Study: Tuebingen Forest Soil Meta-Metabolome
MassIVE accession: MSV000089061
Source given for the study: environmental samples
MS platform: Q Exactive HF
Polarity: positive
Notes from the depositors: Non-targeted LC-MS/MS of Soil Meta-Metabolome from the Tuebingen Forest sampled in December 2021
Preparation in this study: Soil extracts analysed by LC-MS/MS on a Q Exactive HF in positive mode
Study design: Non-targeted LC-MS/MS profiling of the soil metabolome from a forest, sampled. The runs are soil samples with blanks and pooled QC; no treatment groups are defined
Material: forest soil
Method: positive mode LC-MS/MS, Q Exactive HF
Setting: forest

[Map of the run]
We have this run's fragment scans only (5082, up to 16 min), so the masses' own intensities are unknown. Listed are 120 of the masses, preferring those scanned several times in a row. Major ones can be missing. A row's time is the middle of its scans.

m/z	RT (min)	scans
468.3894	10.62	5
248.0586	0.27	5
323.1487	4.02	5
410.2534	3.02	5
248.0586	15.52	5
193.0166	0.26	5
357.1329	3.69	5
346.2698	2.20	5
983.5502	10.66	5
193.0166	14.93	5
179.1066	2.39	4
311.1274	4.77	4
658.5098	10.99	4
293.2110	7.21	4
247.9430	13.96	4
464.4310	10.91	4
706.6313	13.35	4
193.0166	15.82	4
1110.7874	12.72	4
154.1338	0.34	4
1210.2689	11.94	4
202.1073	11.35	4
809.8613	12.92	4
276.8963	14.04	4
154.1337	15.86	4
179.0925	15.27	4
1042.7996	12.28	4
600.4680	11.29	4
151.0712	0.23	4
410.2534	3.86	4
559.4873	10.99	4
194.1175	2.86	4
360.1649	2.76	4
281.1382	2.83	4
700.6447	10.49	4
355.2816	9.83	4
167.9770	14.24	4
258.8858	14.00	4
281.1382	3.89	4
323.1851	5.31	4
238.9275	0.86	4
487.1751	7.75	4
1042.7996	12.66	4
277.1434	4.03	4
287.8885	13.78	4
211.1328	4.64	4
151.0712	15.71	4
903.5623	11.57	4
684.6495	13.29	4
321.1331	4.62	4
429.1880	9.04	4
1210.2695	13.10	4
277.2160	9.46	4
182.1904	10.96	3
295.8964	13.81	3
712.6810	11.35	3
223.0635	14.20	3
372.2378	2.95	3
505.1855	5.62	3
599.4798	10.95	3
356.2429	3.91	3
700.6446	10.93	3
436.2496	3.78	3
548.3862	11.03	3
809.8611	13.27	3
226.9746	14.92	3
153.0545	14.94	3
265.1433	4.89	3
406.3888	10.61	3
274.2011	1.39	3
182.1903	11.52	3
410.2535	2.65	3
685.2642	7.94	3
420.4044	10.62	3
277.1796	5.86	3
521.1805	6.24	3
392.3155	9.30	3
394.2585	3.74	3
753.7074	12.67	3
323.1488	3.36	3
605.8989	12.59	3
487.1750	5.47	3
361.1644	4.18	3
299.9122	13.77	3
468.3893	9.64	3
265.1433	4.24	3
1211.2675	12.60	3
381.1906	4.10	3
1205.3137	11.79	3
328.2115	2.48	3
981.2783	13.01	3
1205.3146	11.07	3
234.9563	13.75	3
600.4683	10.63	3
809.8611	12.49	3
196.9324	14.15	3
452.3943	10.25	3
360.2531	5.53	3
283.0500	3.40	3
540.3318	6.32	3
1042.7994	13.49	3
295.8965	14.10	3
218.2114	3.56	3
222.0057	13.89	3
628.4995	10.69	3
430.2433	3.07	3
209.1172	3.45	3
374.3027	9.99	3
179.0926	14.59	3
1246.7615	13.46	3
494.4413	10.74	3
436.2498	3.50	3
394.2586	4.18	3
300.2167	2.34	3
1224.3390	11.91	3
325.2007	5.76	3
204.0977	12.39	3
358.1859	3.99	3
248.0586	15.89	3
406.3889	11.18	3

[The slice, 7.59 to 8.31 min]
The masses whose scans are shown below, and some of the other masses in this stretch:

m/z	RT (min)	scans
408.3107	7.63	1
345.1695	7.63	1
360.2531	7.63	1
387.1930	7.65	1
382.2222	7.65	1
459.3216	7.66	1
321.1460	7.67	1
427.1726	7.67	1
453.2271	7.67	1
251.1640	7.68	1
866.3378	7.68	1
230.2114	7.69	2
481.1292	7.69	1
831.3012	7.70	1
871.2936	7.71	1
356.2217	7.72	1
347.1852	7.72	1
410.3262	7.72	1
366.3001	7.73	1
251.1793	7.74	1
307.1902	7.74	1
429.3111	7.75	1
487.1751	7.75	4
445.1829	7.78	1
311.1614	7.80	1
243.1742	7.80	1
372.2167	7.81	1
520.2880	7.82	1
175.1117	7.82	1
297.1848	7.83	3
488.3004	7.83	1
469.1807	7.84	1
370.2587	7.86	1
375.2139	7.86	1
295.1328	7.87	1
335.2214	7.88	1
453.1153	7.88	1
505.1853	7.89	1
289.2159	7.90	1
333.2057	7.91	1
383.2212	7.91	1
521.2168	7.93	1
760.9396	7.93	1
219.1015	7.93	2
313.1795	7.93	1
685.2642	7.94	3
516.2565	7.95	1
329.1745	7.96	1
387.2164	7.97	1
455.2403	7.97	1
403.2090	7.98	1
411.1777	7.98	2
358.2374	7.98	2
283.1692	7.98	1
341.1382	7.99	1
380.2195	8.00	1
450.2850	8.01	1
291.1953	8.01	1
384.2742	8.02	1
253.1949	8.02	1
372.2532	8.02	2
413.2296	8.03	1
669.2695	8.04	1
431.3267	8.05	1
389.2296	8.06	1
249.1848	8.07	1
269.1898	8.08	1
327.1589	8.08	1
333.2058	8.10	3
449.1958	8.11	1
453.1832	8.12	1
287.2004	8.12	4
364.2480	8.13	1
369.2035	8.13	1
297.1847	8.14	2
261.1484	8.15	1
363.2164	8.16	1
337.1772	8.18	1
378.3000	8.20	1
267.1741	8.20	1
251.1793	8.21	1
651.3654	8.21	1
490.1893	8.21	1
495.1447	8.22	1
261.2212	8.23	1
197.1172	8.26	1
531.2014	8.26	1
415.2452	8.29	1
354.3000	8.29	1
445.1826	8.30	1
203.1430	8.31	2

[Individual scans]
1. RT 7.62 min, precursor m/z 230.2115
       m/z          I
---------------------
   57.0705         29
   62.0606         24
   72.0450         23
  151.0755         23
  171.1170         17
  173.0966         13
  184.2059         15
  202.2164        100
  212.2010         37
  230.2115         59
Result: The ion is C13H28NO2+.
Annotated peaks: 57.0705 C4H9+ (loss of C9H19NO2) | 62.0606 C2H8NO+ (loss of C11H20O) | 72.0450 C3H6NO+ (loss of C10H22O) | 184.2059 C12H26N+ (loss of CH2O2) | 202.2164 C12H28NO+ (loss of CO) | 212.2010 C13H26NO+ (loss of H2O) | 230.2115 precursor
Structure candidates for C13H27NO2 [M+H]+, most likely first: 0.19 N-(2-hydroxyethyl)undecanamide, CCCCCCCCCCC(=O)NCCO | 0.81 not listed

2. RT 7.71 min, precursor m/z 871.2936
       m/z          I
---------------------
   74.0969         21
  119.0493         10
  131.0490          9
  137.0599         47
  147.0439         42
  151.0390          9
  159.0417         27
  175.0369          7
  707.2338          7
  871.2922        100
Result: Small ions: 137.0599 C8H9O2+, 131.0490 C9H7O+, 74.0969 C4H12N+.

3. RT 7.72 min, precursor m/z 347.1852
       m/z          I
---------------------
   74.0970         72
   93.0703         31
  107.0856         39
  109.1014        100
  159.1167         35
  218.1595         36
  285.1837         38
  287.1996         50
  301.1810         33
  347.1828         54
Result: Precursor loses CH2O2 to 301.1810. Small ions: 109.1014 C8H13+, 107.0856 C8H11+, 93.0703 C7H9+, 74.0970 C4H12N+.

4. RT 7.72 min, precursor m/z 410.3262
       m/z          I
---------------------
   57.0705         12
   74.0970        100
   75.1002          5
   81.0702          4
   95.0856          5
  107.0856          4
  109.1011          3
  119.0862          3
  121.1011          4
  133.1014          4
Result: The ion is C24H44NO4+.
Annotated peaks: 57.0705 C4H9+ | 95.0856 C7H11+

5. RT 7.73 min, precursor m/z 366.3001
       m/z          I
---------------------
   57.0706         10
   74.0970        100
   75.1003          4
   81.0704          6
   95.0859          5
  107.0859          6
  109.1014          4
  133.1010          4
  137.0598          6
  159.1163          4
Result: The ion is C22H40NO3+.
Annotated peaks: 57.0706 C4H9+ | 74.0970 C4H12N+ | 81.0704 C6H9+ | 95.0859 C7H11+ | 107.0859 C8H11+ | 109.1014 C8H13+ | 137.0598 C8H9O2+

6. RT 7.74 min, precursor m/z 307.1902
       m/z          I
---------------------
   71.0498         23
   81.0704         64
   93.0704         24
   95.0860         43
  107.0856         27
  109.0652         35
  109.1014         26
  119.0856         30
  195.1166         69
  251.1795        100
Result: Likely formula C18H26O4 ([M+H]+, ion C18H27O4+).
Annotated peaks: 71.0498 C4H7O+ | 81.0704 C6H9+ | 93.0704 C7H9+ | 95.0860 C7H11+ | 107.0856 C8H11+ | 109.0652 C7H9O+ (loss of C11H18O3) | 109.1014 C8H13+ (loss of C10H14O4) | 119.0856 C9H11+ (loss of C9H16O4) | 195.1166 C15H15+

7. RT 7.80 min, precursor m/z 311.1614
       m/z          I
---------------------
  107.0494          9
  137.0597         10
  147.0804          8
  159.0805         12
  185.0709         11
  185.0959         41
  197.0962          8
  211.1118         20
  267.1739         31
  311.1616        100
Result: Likely formula C18H24O3 ([M+Na]+, ion C18H24NaO3+). Another ion of the same compound would help confirm this.
Annotated peaks: 107.0494 C7H7O+ | 137.0597 C8H9O2+ (loss of C10H15NaO) | 159.0805 C11H11O+ (loss of C7H13NaO2) | 185.0959 C13H13O+ (loss of C5H11NaO2) | 197.0962 C14H13O+ | 211.1118 C15H15O+ | 311.1616 precursor

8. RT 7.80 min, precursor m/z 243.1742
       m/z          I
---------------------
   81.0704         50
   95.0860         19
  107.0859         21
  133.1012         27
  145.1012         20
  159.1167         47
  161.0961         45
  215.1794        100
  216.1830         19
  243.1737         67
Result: The ion is C17H23O+.
Annotated peaks: 81.0704 C6H9+ (loss of C11H14O) | 95.0860 C7H11+ (loss of C10H12O) | 107.0859 C8H11+ (loss of C9H12O) | 161.0961 C11H13O+ (loss of C6H10) | 215.1794 C16H23+ (loss of CO) | 243.1737 precursor

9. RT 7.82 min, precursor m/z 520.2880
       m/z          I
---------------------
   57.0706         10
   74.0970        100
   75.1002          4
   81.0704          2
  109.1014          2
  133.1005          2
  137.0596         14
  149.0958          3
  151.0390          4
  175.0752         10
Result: Ion formula probably C26H43NNaO8+. Another ion of the same compound would help confirm this.
Annotated peaks: 57.0706 C4H9+ | 74.0970 C4H12N+ | 137.0596 C8H9O2+ | 175.0752 C11H11O2+

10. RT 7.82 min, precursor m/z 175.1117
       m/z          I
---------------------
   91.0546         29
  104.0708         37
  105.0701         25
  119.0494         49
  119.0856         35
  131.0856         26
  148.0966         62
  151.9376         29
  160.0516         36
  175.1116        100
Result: Ion formula probably C12H15O+.
Annotated peaks: 91.0546 C7H7+ (loss of C5H8O) | 105.0701 C8H9+ (loss of C4H6O) | 119.0494 C8H7O+ (loss of C4H8) | 119.0856 C9H11+ (loss of C3H4O) | 175.1116 precursor

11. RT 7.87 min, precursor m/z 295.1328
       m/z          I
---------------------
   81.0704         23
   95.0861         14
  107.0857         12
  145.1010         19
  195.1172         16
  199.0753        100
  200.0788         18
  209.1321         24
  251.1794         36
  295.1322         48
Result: The ion is C19H19O3+.
Annotated peaks: 81.0704 C6H9+ | 95.0861 C7H11+ | 107.0857 C8H11+ (loss of C11H8O3) | 195.1172 C15H15+ (loss of C4H4O3) | 199.0753 C13H11O2+ (loss of C6H8O) | 209.1321 C16H17+ (loss of C3H2O3) | 295.1322 precursor

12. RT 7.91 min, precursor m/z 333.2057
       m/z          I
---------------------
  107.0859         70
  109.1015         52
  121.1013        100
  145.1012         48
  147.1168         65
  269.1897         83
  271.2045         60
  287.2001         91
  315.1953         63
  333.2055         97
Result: The ion is C20H29O4+.
Annotated peaks: 107.0859 C8H11+ | 109.1015 C8H13+ | 269.1897 C19H25O+ (loss of CH2O2 + H2O) | 287.2001 C19H27O2+ (loss of CH2O2) | 315.1953 C20H27O3+ (loss of H2O) | 333.2055 precursor

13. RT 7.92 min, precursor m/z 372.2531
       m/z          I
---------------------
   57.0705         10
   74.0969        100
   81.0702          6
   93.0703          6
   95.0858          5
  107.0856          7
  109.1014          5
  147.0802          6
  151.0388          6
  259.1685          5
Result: The ion is C23H34NO3+. Another ion of the same compound would help confirm this.
Annotated peaks: 57.0705 C4H9+ | 74.0969 C4H12N+ | 81.0702 C6H9+ | 93.0703 C7H9+ | 95.0858 C7H11+ | 107.0856 C8H11+ | 109.1014 C8H13+ | 151.0388 C8H7O3+

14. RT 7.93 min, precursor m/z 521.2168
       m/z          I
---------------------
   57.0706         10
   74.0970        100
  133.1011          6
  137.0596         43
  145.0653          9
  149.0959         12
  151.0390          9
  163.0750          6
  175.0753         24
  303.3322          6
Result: Small ions: 151.0390 C8H7O3+, 74.0970 C4H12N+.

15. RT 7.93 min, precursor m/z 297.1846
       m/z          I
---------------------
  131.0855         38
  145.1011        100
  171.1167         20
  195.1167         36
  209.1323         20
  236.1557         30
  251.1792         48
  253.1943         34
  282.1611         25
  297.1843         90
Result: The ion is C20H25O2+.
Annotated peaks: 171.1167 C13H15+ (loss of C7H10O2) | 195.1167 C15H15+ (loss of C5H10O2) | 209.1323 C16H17+ (loss of C4H8O2) | 236.1557 C18H20+• | 251.1792 C19H23+ (loss of CH2O2) | 282.1611 C19H22O2+• | 297.1843 precursor

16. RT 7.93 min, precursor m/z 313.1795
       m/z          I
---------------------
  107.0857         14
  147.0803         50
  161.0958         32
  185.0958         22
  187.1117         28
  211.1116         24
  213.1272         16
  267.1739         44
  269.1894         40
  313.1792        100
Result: Likely formula C20H24O3 ([M+H]+, ion C20H25O3+).
Annotated peaks: 107.0857 C8H11+ | 161.0958 C11H13O+ (loss of C9H12O2) | 185.0958 C13H13O+ (loss of C7H12O2) | 187.1117 C13H15O+ (loss of C7H10O2) | 211.1116 C15H15O+ (loss of C5H10O2) | 213.1272 C15H17O+ (loss of C5H8O2) | 267.1739 C19H23O+ (loss of CH2O2) | 313.1792 precursor

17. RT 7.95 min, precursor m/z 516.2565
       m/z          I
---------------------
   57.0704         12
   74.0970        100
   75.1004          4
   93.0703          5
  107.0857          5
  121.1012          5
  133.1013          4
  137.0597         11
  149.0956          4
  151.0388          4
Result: Candidate ion formulas, none certain: C26H39NNaO8+, score 0.23. Small ions: 107.0857 C8H11+, 74.0970 C4H12N+, 57.0704 C4H9+.

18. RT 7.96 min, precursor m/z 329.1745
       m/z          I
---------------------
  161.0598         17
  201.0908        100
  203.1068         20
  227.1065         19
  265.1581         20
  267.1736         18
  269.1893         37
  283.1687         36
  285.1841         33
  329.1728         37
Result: Likely formula C20H24O4 ([M+H]+, ion C20H25O4+).
Annotated peaks: 161.0598 C10H9O2+ (loss of C10H16O2) | 201.0908 C13H13O2+ (loss of C7H12O2) | 203.1068 C13H15O2+ (loss of C7H10O2) | 227.1065 C15H15O2+ (loss of C5H10O2) | 329.1728 precursor

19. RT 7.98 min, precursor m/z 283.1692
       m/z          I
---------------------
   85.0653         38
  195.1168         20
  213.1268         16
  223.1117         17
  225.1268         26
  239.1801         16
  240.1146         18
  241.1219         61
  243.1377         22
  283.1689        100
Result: The ion is C19H23O2+.
Annotated peaks: 85.0653 C5H9O+ (loss of C14H14O) | 195.1168 C15H15+ (loss of C4H8O2) | 213.1268 C15H17O+ (loss of C4H6O) | 223.1117 C16H15O+ (loss of C3H8O) | 225.1268 C16H17O+ (loss of C3H6O) | 239.1801 C18H23+ (loss of CO2) | 240.1146 C16H16O2+• | 241.1219 C16H17O2+ (loss of C3H6) | 243.1377 C16H19O2+ (loss of C3H4) | 283.1689 precursor
Structure candidates for C19H22O2 [M+H]+, most likely first: 0.07 12-hydroxy-1-oxo-20-norabieta-5(10),6,8,11,13-pentaene, CC(C)c1cc2ccc3c(c2cc1O)C(=O)CCC3(C)C | 0.05 CC1=C2C=Cc3c(ccc(C(C)C)c3O)C2(C)CCC1=O (in silico) | 0.88 not listed

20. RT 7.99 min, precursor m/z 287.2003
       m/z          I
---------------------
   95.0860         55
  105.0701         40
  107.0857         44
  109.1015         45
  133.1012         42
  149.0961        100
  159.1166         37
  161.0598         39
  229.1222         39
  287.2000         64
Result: The ion is C19H27O2+.
Annotated peaks: 95.0860 C7H11+ (loss of C12H16O2) | 105.0701 C8H9+ (loss of C11H18O2) | 107.0857 C8H11+ (loss of C11H16O2) | 109.1015 C8H13+ (loss of C11H14O2) | 161.0598 C10H9O2+ (loss of C9H18) | 229.1222 C15H17O2+ (loss of C4H10) | 287.2000 precursor

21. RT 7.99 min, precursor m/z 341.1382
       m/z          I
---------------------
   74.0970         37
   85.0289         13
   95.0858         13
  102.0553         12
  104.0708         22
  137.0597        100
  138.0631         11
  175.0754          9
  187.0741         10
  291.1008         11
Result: The ion is C20H21O5+.
Annotated peaks: 85.0289 C4H5O2+ | 95.0858 C7H11+ | 137.0597 C8H9O2+ | 175.0754 C11H11O2+ (loss of C9H10O3)
Structure candidates, most likely first: 0.23 pinoresinol, COc1cc(C2OCC3C(c4ccc(O)c(OC)c4)OCC23)ccc1O as [M+H-H2O]+ | 0.03 COc1cc(C2OCC3C(c4ccc5c(c4)CO5)OCC23)ccc1O as [M+H]+ | 0.74 not listed

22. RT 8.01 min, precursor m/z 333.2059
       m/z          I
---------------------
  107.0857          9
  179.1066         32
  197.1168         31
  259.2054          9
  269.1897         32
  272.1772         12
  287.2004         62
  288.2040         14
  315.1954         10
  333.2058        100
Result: The ion is C20H29O4+.
Annotated peaks: 107.0857 C8H11+ | 179.1066 C11H15O2+ (loss of C9H14O2) | 197.1168 C11H17O3+ (loss of C9H12O) | 259.2054 C18H27O+ (loss of C2H2O3) | 269.1897 C19H25O+ (loss of CH2O2 + H2O) | 272.1772 C18H24O2+• | 287.2004 C19H27O2+ (loss of CH2O2) | 315.1954 C20H27O3+ (loss of H2O) | 333.2058 precursor

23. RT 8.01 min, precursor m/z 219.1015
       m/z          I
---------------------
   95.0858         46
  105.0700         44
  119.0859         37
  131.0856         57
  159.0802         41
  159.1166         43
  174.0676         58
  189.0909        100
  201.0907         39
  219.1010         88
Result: The ion is C13H15O3+.
Annotated peaks: 95.0858 C7H11+ (loss of C6H4O3) | 105.0700 C8H9+ (loss of C5H6O3) | 119.0859 C9H11+ (loss of C4H4O3) | 159.0802 C11H11O+ (loss of C2H4O2) | 174.0676 C11H10O2+• | 189.0909 C12H13O2+ (loss of CH2O) | 201.0907 C13H13O2+ (loss of H2O) | 219.1010 precursor

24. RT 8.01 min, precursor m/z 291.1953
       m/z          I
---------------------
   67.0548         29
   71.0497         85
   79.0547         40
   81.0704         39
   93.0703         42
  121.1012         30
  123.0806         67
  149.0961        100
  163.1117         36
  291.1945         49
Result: The ion is C18H27O3+.
Annotated peaks: 67.0548 C5H7+ | 71.0497 C4H7O+ | 79.0547 C6H7+ | 81.0704 C6H9+ | 93.0703 C7H9+ (loss of C11H18O3) | 123.0806 C8H11O+ (loss of C10H16O2) | 163.1117 C11H15O+ (loss of C7H12O2) | 291.1945 precursor

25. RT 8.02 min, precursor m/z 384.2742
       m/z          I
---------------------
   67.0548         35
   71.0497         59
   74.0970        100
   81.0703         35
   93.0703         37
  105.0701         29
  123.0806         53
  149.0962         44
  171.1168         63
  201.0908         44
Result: The ion is C21H38NO5+.
Annotated peaks: 67.0548 C5H7+ | 71.0497 C4H7O+ | 81.0703 C6H9+ | 93.0703 C7H9+ | 105.0701 C8H9+ | 123.0806 C8H11O+ | 171.1168 C13H15+ | 201.0908 C13H13O2+

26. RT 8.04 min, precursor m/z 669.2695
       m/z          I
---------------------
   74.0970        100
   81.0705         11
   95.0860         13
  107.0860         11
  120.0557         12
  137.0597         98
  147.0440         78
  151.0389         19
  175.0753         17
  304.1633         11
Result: Likely formula C39H40O10 ([M+H]+, ion C39H41O10+).
Annotated peaks: 81.0705 C6H9+ | 95.0860 C7H11+ | 107.0860 C8H11+ | 137.0597 C8H9O2+ | 147.0440 C9H7O2+ | 151.0389 C8H7O3+ | 175.0753 C11H11O2+

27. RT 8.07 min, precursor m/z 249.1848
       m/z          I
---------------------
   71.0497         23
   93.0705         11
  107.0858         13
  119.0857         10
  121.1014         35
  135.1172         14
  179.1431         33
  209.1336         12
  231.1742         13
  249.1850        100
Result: The ion is C16H25O2+.
Annotated peaks: 71.0497 C4H7O+ (loss of C12H18O) | 93.0705 C7H9+ (loss of C9H16O2) | 107.0858 C8H11+ (loss of C8H14O2) | 119.0857 C9H11+ (loss of C7H14O2) | 135.1172 C10H15+ (loss of C6H10O2) | 179.1431 C12H19O+ (loss of C4H6O) | 231.1742 C16H23O+ (loss of H2O) | 249.1850 precursor

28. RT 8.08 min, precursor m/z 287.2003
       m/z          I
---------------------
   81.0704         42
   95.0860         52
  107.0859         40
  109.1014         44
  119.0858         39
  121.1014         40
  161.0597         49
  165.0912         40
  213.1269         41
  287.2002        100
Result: The ion is C19H27O2+.
Annotated peaks: 81.0704 C6H9+ | 95.0860 C7H11+ (loss of C12H16O2) | 107.0859 C8H11+ (loss of C11H16O2) | 109.1014 C8H13+ (loss of C11H14O2) | 119.0858 C9H11+ (loss of C10H16O2) | 161.0597 C10H9O2+ (loss of C9H18) | 165.0912 C10H13O2+ (loss of C9H14) | 213.1269 C15H17O+ (loss of C4H10O) | 287.2002 precursor

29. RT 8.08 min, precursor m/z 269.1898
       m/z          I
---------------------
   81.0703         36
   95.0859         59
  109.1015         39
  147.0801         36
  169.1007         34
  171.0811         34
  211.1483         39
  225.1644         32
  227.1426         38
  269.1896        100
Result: The ion is C19H25O+.
Annotated peaks: 81.0703 C6H9+ (loss of C13H16O) | 95.0859 C7H11+ (loss of C12H14O) | 109.1015 C8H13+ (loss of C11H12O) | 169.1007 C13H13+ (loss of C6H12O) | 171.0811 C12H11O+ (loss of C7H14) | 211.1483 C16H19+ (loss of C3H6O) | 225.1644 C17H21+ (loss of C2H4O) | 227.1426 C16H19O+ (loss of C3H6) | 269.1896 precursor

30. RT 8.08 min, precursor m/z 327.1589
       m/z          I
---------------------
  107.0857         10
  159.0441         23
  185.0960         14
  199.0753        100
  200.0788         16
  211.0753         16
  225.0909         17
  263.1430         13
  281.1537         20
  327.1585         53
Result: The ion is C20H23O4+.
Annotated peaks: 107.0857 C8H11+ | 159.0441 C10H7O2+ (loss of C10H16O2) | 185.0960 C13H13O+ (loss of C7H10O3) | 199.0753 C13H11O2+ (loss of C7H12O2) | 211.0753 C14H11O2+ (loss of C6H12O2) | 225.0909 C15H13O2+ (loss of C5H10O2) | 263.1430 C19H19O+ (loss of CH2O2 + H2O) | 281.1537 C19H21O2+ (loss of CH2O2) | 327.1585 precursor

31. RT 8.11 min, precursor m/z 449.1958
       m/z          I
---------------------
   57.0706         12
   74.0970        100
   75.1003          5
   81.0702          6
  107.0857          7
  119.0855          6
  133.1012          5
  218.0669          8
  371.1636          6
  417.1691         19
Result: Small ions: 119.0855 C9H11+, 107.0857 C8H11+, 81.0702 C6H9+.

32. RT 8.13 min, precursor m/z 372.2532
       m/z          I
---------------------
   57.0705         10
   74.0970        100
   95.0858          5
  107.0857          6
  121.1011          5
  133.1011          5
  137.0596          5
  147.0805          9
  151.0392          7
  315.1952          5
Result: The ion is C23H34NO3+. Another ion of the same compound would help confirm this.
Annotated peaks: 57.0705 C4H9+ | 74.0970 C4H12N+ | 95.0858 C7H11+ | 107.0857 C8H11+ | 137.0596 C8H9O2+ | 151.0392 C8H7O3+ | 315.1952 C20H27O3+ (loss of C3H7N)

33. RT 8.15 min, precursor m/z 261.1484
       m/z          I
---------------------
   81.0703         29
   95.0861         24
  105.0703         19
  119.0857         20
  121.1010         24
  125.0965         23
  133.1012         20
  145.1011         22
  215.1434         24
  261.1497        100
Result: The ion is C16H21O3+.
Annotated peaks: 81.0703 C6H9+ (loss of C10H12O3) | 95.0861 C7H11+ (loss of C9H10O3) | 105.0703 C8H9+ (loss of C8H12O3) | 119.0857 C9H11+ (loss of C7H10O3) | 125.0965 C8H13O+ (loss of C8H8O2) | 215.1434 C15H19O+ (loss of CH2O2) | 261.1497 precursor

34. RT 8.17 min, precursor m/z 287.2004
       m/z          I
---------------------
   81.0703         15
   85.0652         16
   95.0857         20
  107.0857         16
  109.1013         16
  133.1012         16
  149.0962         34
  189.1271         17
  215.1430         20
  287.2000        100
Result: The ion is C19H27O2+.
Annotated peaks: 81.0703 C6H9+ | 85.0652 C5H9O+ | 95.0857 C7H11+ (loss of C12H16O2) | 107.0857 C8H11+ (loss of C11H16O2) | 109.1013 C8H13+ (loss of C11H14O2) | 189.1271 C13H17O+ (loss of C6H10O) | 215.1430 C15H19O+ (loss of C4H8O) | 287.2000 precursor

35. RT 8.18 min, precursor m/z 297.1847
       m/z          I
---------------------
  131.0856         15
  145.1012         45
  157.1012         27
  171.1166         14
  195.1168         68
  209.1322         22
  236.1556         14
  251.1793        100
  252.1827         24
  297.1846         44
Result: The ion is C20H25O2+.
Annotated peaks: 157.1012 C12H13+ (loss of C8H12O2) | 171.1166 C13H15+ (loss of C7H10O2) | 195.1168 C15H15+ (loss of C5H10O2) | 209.1322 C16H17+ (loss of C4H8O2) | 236.1556 C18H20+• | 251.1793 C19H23+ (loss of CH2O2) | 297.1846 precursor

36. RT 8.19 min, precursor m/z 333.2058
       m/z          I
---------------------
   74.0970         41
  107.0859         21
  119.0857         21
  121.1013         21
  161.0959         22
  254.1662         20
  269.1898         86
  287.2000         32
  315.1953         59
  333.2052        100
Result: Likely formula C20H28O4 ([M+H]+, ion C20H29O4+).
Annotated peaks: 107.0859 C8H11+ | 119.0857 C9H11+ | 161.0959 C11H13O+ (loss of C9H16O3) | 254.1662 C18H22O+• | 269.1898 C19H25O+ (loss of CH2O2 + H2O) | 315.1953 C20H27O3+ (loss of H2O) | 333.2052 precursor

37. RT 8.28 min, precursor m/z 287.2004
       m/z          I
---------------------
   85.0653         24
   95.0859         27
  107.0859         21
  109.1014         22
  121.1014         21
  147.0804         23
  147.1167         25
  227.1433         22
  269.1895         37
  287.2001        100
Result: The ion is C19H27O2+.
Annotated peaks: 85.0653 C5H9O+ | 95.0859 C7H11+ (loss of C12H16O2) | 107.0859 C8H11+ (loss of C11H16O2) | 109.1014 C8H13+ (loss of C11H14O2) | 227.1433 C16H19O+ (loss of C3H8O) | 269.1895 C19H25O+ (loss of H2O) | 287.2001 precursor

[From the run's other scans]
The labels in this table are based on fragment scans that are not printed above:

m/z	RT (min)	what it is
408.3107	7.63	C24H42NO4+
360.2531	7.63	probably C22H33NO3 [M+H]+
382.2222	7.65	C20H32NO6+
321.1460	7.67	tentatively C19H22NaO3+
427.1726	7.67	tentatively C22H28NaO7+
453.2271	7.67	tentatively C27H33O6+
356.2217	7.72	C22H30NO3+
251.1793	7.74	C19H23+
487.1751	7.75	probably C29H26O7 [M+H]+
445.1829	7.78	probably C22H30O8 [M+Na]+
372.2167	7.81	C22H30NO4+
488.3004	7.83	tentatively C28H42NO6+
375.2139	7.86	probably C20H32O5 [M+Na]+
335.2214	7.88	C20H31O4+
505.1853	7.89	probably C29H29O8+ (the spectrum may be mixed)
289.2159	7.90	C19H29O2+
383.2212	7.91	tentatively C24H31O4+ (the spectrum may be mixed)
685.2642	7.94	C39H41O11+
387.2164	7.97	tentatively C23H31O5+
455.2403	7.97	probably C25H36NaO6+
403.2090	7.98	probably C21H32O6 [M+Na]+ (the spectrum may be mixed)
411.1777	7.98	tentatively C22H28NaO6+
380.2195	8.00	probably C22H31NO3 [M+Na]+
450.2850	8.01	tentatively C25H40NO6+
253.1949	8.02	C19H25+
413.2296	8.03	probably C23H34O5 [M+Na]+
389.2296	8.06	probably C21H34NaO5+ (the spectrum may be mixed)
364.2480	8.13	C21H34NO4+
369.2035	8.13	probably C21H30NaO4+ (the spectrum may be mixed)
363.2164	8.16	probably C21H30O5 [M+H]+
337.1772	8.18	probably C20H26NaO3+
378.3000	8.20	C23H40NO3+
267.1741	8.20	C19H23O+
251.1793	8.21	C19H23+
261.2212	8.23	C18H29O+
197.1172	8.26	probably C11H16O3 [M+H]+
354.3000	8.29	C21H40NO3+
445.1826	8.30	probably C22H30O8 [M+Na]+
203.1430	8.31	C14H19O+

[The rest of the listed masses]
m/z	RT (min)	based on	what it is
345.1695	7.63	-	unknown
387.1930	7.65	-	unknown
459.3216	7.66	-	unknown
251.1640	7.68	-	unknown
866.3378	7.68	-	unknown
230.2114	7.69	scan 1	C13H28NO2+
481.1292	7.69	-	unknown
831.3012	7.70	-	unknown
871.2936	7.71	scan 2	unknown
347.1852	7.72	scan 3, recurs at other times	unknown (perhaps background, or a peak's tail)
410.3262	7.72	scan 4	C24H44NO4+
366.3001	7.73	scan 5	C22H40NO3+
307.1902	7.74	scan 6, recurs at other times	probably C18H26O4 [M+H]+ (perhaps background, or a peak's tail)
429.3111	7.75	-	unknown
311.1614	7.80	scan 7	probably C18H24O3 [M+Na]+
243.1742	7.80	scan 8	C17H23O+
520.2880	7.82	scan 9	tentatively C26H43NNaO8+
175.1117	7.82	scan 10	tentatively C12H15O+
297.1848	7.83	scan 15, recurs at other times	C20H25O2+ (perhaps background, or a peak's tail)
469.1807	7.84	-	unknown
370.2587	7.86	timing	probably [M+NH4]+ of the molecule that gives 375.2139 (C20H32O5)
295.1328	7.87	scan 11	C19H19O3+
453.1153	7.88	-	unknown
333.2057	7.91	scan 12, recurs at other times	C20H29O4+ (perhaps background, or a peak's tail)
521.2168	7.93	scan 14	unknown
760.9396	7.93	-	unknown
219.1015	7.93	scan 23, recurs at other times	C13H15O3+ (perhaps background, or a peak's tail)
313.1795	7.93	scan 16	probably C20H24O3 [M+H]+
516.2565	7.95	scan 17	unknown
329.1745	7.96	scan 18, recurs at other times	probably C20H24O4 [M+H]+ (perhaps background, or a peak's tail)
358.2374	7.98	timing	probably [M+H]+ of the molecule that gives 380.2195 (C22H31NO3)
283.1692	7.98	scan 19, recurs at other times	C19H23O2+ (perhaps background, or a peak's tail)
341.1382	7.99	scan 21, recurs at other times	C20H21O5+ (perhaps background, or a peak's tail)
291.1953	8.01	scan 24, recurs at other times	C18H27O3+ (perhaps background, or a peak's tail)
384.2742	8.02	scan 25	C21H38NO5+
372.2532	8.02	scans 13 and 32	probably C23H34NO3+
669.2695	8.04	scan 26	probably C39H40O10 [M+H]+
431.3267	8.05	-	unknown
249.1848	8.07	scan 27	C16H25O2+
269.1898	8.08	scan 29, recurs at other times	C19H25O+ (perhaps background, or a peak's tail)
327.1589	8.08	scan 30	C20H23O4+
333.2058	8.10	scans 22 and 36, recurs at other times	probably C20H28O4 [M+H]+ (perhaps background, or a peak's tail)
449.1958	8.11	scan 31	unknown
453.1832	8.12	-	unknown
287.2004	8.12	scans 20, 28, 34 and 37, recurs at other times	C19H27O2+ (perhaps background, or a peak's tail)
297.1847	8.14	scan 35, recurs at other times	C20H25O2+ (perhaps background, or a peak's tail)
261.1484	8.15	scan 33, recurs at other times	C16H21O3+ (perhaps background, or a peak's tail)
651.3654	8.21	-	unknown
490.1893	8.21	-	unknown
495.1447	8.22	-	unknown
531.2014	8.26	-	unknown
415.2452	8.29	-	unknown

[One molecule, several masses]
- At 7.86 min, 2 masses probably come from one molecule, C20H32O5: 375.2139 [M+Na]+ and 370.2587 [M+NH4]+.
- At 8.00 min, 2 masses probably come from one molecule, C22H31NO3: 380.2195 [M+Na]+ and 358.2374 [M+H]+.